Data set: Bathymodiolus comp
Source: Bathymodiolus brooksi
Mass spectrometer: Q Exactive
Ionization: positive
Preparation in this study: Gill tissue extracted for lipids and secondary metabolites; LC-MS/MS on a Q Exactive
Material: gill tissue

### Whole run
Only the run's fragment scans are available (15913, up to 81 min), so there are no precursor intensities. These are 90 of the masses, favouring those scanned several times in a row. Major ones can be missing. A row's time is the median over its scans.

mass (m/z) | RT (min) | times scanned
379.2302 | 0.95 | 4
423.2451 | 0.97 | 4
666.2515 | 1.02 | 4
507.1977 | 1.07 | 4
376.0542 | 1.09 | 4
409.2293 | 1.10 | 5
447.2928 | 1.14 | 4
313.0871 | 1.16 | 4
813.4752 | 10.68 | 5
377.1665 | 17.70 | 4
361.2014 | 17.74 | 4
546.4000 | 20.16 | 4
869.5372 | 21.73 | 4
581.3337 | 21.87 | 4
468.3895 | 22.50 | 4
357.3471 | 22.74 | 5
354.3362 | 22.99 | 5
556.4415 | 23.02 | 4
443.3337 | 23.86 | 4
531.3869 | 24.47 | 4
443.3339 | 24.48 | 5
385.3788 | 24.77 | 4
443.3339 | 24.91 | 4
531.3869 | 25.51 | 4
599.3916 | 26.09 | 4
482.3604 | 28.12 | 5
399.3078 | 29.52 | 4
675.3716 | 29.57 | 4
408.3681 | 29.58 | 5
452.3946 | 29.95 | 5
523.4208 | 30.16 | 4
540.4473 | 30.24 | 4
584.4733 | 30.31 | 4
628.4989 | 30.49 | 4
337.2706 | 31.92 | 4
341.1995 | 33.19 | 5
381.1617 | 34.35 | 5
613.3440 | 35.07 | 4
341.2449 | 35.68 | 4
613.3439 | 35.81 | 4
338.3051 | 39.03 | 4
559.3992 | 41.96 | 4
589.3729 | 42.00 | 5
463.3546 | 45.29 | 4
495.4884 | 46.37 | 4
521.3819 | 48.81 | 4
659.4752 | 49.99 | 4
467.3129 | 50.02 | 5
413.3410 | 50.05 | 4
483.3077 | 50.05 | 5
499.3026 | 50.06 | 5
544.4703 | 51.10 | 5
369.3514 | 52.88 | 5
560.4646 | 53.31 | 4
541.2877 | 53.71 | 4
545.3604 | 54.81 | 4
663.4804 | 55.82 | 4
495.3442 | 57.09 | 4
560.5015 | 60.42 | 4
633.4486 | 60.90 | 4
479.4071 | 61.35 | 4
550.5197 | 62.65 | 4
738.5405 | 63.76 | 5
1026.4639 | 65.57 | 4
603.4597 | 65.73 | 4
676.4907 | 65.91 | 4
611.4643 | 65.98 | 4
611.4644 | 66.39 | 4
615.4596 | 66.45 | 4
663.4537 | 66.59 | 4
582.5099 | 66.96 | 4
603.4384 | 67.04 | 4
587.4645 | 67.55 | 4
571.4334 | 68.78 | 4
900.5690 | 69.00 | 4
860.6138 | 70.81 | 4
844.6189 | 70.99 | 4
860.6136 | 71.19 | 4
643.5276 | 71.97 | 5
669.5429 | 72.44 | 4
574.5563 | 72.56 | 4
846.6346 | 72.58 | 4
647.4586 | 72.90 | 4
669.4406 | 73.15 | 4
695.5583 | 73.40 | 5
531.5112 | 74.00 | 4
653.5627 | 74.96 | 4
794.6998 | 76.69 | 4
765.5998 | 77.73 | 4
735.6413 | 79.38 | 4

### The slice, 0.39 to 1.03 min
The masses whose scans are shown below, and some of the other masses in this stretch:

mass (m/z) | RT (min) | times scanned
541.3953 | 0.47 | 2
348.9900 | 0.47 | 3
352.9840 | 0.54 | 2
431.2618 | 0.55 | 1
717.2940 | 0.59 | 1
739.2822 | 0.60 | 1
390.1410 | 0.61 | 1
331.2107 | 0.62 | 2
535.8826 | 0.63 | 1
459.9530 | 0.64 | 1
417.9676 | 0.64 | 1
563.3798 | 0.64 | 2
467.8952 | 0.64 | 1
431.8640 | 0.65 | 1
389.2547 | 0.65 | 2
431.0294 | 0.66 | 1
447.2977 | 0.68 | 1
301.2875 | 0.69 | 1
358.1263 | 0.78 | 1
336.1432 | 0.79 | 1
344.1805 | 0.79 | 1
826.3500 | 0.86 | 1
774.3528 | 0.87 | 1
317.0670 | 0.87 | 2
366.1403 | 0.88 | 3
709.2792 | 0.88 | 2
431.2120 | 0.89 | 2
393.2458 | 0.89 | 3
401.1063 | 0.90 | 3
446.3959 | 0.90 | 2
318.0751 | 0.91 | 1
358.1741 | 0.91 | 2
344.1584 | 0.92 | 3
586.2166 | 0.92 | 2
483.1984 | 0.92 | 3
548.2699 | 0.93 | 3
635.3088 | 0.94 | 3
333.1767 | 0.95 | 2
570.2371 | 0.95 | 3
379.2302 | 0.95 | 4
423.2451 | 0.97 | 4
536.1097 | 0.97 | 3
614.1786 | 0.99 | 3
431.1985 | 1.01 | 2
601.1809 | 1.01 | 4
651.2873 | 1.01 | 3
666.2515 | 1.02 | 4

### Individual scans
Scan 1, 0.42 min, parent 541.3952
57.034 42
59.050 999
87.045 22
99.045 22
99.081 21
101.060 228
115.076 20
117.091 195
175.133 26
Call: Putatively PPG (9) (C27H56O10, [M+H]+): CC(O)COC(C)COC(C)COC(C)COC(C)COC(C)COC(C)COC(C)COC(C)CO. (Organic oxygen compounds / Organooxygen compounds).
Peak formulas, by exact mass:
- m/z 175.133 C9H19O3+
- m/z 117.091 C6H13O2+
- m/z 115.076 C6H11O2+
- m/z 99.081 C6H11O+
- m/z 59.050 C3H7O+
- m/z 57.034 C3H5O+

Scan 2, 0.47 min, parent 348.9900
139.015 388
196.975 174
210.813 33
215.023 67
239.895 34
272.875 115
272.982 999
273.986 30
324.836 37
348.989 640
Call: C9H18Cl3O4P, seen as [M+Na]+. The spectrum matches Tris(1-chloro-2-propyl)phosphate, CC(CCl)OP(=O)(OC(C)CCl)OC(C)CCl (MSI level 2). Belongs to Organic phosphoric acids and derivatives.
Peak formulas, by exact mass:
- m/z 348.989 precursor
- m/z 272.982 C6H13Cl2NaO4P+ (C3H5Cl lost)
- m/z 215.023 C6H13ClO4P+

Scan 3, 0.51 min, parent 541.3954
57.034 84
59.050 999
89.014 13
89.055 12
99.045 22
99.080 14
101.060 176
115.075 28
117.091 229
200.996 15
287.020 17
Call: C27H56O10, seen as [M+H]+. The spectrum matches PPG (9), CC(O)COC(C)COC(C)COC(C)COC(C)COC(C)COC(C)COC(C)COC(C)CO (MSI level 2). (Organic oxygen compounds > Organooxygen compounds).
Peak formulas, by exact mass:
- m/z 117.091 C6H13O2+
- m/z 115.075 C6H11O2+
- m/z 99.080 C6H11O+
- m/z 59.050 C3H7O+
- m/z 57.034 C3H5O+

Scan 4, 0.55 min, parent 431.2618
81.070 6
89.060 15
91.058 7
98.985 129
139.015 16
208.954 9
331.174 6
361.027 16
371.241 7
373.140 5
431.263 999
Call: Ranked ion formulas (unconfirmed): C20H40NaO8+, score 0.26. Fragments with one fitting formula: 89.060 C4H9O2+.

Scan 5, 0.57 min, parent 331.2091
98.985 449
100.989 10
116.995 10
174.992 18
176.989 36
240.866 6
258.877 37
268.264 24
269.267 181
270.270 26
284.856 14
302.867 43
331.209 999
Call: C15H32NaO6+; most likely C15H32O6 as [M+Na]+. No structure assigned. Estimated probability 0.93. Likely class: Organooxygen compounds. Another ion of the same compound would help confirm this.

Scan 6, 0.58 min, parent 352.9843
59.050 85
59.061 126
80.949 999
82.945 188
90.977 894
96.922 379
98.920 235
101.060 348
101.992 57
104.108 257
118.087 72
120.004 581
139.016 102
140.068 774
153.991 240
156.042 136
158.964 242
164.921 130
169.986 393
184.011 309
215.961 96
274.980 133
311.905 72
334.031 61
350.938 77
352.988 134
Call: Fragments with one fitting formula: 118.087 C5H12NO2+, 104.108 C5H14NO+, 101.060 C5H9O2+. Commonly read as 104.108 (choline), though other structures fit.

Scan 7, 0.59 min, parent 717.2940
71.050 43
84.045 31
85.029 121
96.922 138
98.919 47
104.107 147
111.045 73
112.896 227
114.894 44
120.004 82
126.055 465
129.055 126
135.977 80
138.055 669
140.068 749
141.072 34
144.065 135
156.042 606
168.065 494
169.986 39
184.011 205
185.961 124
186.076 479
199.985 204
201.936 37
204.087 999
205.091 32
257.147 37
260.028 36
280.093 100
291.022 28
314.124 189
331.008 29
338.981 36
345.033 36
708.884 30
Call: Fragments with one fitting formula: 138.055 C7H8NO2+, 129.055 C6H9O3+, 126.055 C6H8NO2+, 111.045 C6H7O2+, 104.107 C5H14NO+, 85.029 C4H5O2+.

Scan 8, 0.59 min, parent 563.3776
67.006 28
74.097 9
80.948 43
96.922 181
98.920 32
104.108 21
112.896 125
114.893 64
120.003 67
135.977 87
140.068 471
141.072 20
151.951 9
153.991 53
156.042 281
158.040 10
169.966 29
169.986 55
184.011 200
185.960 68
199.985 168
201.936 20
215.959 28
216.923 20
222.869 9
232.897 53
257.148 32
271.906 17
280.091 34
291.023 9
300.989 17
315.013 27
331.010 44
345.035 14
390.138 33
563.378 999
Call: Ion formula probably C27H56NaO10+. Another ion of the same compound would help confirm this.

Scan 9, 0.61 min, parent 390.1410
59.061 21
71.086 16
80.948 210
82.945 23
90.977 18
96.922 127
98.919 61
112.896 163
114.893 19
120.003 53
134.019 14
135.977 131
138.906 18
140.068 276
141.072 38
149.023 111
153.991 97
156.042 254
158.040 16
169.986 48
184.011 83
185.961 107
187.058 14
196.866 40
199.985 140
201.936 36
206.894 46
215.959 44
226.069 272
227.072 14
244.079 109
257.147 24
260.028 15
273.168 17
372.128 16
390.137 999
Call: Fragments with one fitting formula: 149.023 C8H5O3+, 71.086 C5H11+. Commonly read as 149.023 (phthalate), though other structures fit.

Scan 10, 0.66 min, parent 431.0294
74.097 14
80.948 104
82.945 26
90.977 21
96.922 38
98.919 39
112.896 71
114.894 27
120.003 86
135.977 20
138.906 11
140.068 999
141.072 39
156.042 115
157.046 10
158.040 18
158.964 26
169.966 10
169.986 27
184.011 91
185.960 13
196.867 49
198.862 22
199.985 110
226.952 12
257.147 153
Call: Unassigned.

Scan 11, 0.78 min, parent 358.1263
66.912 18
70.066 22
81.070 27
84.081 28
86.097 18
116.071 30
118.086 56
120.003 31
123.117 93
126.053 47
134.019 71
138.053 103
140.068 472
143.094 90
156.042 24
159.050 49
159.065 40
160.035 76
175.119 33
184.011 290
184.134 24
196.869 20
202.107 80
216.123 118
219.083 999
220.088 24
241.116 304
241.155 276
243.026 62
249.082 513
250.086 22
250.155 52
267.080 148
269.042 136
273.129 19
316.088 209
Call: Fragments with one fitting formula: 123.117 C9H15+, 118.086 C5H12NO2+.

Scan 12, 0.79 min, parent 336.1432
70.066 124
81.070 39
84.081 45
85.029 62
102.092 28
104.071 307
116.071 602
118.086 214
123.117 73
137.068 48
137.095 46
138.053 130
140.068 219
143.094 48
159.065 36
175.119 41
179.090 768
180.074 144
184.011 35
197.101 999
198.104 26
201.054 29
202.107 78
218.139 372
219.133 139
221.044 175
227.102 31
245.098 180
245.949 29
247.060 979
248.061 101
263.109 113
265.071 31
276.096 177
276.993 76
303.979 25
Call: Fragments with one fitting formula: 123.117 C9H15+, 118.086 C5H12NO2+, 116.071 C5H10NO2+, 104.071 C4H10NO2+, 85.029 C4H5O2+, 70.066 C4H8N+.

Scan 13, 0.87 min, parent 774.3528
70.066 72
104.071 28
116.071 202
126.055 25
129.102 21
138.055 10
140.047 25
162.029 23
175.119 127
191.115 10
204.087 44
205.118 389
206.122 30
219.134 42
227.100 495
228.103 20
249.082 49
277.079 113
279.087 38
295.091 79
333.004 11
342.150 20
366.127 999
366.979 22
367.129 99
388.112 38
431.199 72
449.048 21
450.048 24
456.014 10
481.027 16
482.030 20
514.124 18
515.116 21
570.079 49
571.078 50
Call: Fragments with one fitting formula: 116.071 C5H10NO2+, 70.066 C4H8N+.

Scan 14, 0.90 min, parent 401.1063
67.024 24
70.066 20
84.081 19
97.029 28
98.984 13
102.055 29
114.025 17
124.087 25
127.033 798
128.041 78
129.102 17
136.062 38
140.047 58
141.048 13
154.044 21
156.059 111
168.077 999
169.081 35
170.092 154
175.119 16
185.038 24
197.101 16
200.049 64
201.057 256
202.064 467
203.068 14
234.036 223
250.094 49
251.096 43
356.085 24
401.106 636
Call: C14H21N6O4S2+; most likely C14H20N6O4S2 as [M+H]+. No structure assigned. Estimated probability 0.95. Likely class: Carboxylic acids and derivatives.
Possible structures for C14H20N6O4S2 [M+H]+ (probability):
- ovothiol A disulfide, Cn1cnc(SSc2ncn(C)c2CC(N)C(=O)O)c1CC(N)C(=O)O 0.44
- Cn1cnc(CC(N)C(=O)O)c1SSc1c(CC(N)C(=O)O)ncn1C 0.14
- other 0.42
Peak formulas, by exact mass:
- m/z 401.106 precursor
- m/z 234.036 C7H12N3O2S2+
- m/z 202.064 C7H12N3O2S+
- m/z 200.049 C7H10N3O2S+
- m/z 170.092 C7H12N3O2+
- m/z 168.077 C7H10N3O2+
- m/z 156.059 C6H10N3S+
- m/z 127.033 C5H7N2S+

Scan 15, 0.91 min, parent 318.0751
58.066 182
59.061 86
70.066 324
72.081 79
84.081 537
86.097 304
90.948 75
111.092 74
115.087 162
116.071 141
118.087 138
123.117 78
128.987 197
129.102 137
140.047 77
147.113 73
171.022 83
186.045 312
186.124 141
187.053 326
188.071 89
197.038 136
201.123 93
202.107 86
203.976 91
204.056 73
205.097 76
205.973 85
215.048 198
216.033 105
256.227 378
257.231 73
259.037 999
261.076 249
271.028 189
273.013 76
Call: Fragments with one fitting formula: 129.102 C6H13N2O+, 123.117 C9H15+, 118.087 C5H12NO2+, 116.071 C5H10NO2+, 115.087 C5H11N2O+, 111.092 C6H11N2+, 86.097 C5H12N+, 84.081 C5H10N+, 72.081 C4H10N+, 70.066 C4H8N+. Commonly read as 86.097 (leucine or isoleucine immonium), 84.081 (lysine or pipecolate immonium), 70.066 (proline immonium), though other structures fit.

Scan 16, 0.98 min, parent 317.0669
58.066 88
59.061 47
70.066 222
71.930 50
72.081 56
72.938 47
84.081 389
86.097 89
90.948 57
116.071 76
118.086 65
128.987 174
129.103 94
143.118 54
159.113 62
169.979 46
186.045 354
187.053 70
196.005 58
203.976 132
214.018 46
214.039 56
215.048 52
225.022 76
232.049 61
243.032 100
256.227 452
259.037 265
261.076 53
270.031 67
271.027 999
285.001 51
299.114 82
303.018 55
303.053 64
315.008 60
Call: Fragments with one fitting formula: 159.113 C7H15N2O2+, 129.103 C6H13N2O+, 118.086 C5H12NO2+, 116.071 C5H10NO2+, 86.097 C5H12N+, 84.081 C5H10N+, 72.081 C4H10N+, 70.066 C4H8N+. Commonly read as 84.081 (lysine or pipecolate immonium), 70.066 (proline immonium), though other structures fit.

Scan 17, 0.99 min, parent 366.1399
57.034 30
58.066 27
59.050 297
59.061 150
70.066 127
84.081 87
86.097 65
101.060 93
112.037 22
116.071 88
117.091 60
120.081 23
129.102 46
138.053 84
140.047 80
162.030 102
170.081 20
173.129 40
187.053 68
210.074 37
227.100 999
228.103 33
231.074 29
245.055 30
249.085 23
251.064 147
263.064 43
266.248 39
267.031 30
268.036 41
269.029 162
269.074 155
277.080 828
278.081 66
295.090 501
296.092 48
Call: Fragments with one fitting formula: 117.091 C6H13O2+, 116.071 C5H10NO2+, 101.060 C5H9O2+, 86.097 C5H12N+, 84.081 C5H10N+, 70.066 C4H8N+.

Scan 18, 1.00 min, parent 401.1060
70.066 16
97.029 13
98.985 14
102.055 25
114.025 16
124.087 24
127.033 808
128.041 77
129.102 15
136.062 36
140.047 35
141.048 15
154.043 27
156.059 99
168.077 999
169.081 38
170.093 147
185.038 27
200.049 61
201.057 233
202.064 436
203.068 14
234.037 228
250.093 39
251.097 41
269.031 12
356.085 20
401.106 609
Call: C14H21N6O4S2+; most likely C14H20N6O4S2 as [M+H]+. No structure assigned. Estimated probability 0.95. Likely class: Carboxylic acids and derivatives.
Possible structures for C14H20N6O4S2 [M+H]+ (probability):
- ovothiol A disulfide, Cn1cnc(SSc2ncn(C)c2CC(N)C(=O)O)c1CC(N)C(=O)O 0.44
- Cn1cnc(CC(N)C(=O)O)c1SSc1c(CC(N)C(=O)O)ncn1C 0.14
- other 0.42
Peak formulas, by exact mass:
- m/z 401.106 precursor
- m/z 251.097 C11H15N4OS+
- m/z 234.037 C7H12N3O2S2+
- m/z 202.064 C7H12N3O2S+
- m/z 200.049 C7H10N3O2S+
- m/z 170.093 C7H12N3O2+
- m/z 168.077 C7H10N3O2+
- m/z 156.059 C6H10N3S+
- m/z 127.033 C5H7N2S+

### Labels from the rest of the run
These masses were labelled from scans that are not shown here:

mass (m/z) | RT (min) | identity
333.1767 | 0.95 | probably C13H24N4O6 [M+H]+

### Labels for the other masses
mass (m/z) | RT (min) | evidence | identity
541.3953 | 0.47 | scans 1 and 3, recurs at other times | putatively PPG (9), C27H56O10 [M+H]+, usually a lab contaminant (perhaps background, or a peak's tail)
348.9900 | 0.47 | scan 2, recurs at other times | putatively Tris(1-chloro-2-propyl)phosphate, C9H18Cl3O4P [M+Na]+, usually a lab contaminant (perhaps background, or a peak's tail)
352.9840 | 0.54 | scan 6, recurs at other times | unknown (perhaps background, or a peak's tail)
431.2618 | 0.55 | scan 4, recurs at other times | unknown (perhaps background, or a peak's tail)
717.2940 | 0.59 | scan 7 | unknown
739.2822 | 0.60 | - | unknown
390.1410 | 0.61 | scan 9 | unknown
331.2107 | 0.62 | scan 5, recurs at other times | probably C15H32O6 [M+Na]+ (perhaps background, or a peak's tail)
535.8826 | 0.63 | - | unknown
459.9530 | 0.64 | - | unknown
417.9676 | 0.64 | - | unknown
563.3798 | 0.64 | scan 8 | tentatively C27H56NaO10+
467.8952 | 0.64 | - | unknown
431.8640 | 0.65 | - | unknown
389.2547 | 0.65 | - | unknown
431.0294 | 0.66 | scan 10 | unknown
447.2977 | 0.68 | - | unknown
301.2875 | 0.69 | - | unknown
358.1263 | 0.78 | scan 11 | unknown
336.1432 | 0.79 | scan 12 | unknown
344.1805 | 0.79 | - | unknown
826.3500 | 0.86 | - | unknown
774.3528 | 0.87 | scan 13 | unknown
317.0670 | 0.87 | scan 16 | unknown
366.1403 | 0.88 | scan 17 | unknown
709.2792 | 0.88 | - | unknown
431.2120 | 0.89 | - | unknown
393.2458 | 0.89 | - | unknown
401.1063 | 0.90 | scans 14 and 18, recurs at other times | probably C14H20N6O4S2 [M+H]+ (perhaps background, or a peak's tail)
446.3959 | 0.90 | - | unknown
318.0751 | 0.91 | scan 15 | unknown
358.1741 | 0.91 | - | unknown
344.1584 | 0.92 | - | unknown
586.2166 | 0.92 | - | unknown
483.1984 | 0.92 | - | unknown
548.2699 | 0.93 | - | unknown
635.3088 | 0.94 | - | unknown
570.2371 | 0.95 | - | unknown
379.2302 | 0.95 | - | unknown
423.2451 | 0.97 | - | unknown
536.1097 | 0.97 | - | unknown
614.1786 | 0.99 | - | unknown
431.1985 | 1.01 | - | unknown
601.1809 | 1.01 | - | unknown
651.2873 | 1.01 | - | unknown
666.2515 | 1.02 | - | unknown